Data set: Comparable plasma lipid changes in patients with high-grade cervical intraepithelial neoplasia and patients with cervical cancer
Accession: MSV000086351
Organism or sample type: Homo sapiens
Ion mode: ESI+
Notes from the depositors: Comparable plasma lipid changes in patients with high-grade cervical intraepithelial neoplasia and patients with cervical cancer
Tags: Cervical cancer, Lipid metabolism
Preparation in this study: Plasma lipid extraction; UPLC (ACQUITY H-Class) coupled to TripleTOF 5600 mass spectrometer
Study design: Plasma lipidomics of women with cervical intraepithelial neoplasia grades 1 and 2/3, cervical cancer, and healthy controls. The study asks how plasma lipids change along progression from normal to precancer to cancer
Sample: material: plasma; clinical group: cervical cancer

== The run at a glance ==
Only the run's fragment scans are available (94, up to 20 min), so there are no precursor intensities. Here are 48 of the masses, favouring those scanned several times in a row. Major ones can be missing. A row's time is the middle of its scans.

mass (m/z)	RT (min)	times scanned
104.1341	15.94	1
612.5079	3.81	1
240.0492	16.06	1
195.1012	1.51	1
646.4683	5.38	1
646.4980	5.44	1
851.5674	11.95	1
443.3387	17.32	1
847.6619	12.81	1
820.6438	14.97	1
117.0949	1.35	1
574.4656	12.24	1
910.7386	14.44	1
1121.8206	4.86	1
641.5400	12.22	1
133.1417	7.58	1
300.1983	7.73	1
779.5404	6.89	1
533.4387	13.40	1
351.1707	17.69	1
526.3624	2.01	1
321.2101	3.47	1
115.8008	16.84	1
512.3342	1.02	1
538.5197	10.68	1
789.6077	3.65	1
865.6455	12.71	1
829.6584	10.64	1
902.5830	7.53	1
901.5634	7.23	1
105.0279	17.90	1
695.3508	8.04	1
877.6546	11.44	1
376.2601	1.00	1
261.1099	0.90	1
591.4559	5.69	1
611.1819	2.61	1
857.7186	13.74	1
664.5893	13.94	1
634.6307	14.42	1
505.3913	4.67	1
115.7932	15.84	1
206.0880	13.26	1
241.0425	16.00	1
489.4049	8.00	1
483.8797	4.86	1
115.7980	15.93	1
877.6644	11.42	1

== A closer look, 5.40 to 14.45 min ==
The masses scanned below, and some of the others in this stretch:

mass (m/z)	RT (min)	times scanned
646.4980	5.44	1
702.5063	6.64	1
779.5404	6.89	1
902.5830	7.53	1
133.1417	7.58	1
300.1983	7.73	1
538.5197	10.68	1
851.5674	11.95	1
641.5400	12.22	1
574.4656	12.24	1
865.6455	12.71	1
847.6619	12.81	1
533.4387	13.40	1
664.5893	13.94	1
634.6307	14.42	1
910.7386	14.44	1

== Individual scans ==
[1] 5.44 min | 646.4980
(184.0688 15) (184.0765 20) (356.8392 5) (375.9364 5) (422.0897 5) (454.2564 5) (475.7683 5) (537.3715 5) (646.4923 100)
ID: Best ion formula, uncertain: C35H70N2O6P+. What was isolated is the M+1 isotope of that ion.

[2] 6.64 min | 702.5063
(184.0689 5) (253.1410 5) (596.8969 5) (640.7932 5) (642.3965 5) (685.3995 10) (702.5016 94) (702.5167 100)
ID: Best ion formula, uncertain: C38H73NO8P+.

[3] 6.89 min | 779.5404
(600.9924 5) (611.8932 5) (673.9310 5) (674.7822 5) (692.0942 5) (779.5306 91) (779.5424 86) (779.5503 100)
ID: Best ion formula, uncertain: C44H77NO8P+. What was isolated is the M+1 isotope of that ion.

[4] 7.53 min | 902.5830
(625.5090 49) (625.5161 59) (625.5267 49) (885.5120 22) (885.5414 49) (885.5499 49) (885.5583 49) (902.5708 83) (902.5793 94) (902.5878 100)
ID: Mass differences fit NH3 to 885.5583. Best ion formula, uncertain: C45H85NNaO15+. This ion alone may not settle the call. Confidence 0.52.

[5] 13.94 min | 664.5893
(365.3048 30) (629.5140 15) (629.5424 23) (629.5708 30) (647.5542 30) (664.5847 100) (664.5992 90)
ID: Best ion formula, uncertain: C41H78NO5+.

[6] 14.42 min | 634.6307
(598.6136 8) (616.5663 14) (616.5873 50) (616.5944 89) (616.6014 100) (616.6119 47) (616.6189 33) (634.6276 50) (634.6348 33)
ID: Likely inorganic or metal-containing ion. Confidence 0.65.

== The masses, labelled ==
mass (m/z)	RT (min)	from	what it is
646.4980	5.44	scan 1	perhaps an isotope peak of C35H70N2O6P+
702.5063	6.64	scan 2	tentatively C38H73NO8P+
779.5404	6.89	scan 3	perhaps an isotope peak of C44H77NO8P+
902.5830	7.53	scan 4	tentatively C45H85NNaO15+
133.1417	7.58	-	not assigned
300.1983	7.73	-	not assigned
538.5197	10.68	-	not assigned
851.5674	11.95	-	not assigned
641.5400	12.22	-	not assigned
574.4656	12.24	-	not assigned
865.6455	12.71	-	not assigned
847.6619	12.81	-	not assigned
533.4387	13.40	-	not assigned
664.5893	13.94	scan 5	tentatively C41H78NO5+
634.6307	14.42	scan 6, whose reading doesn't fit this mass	not assigned
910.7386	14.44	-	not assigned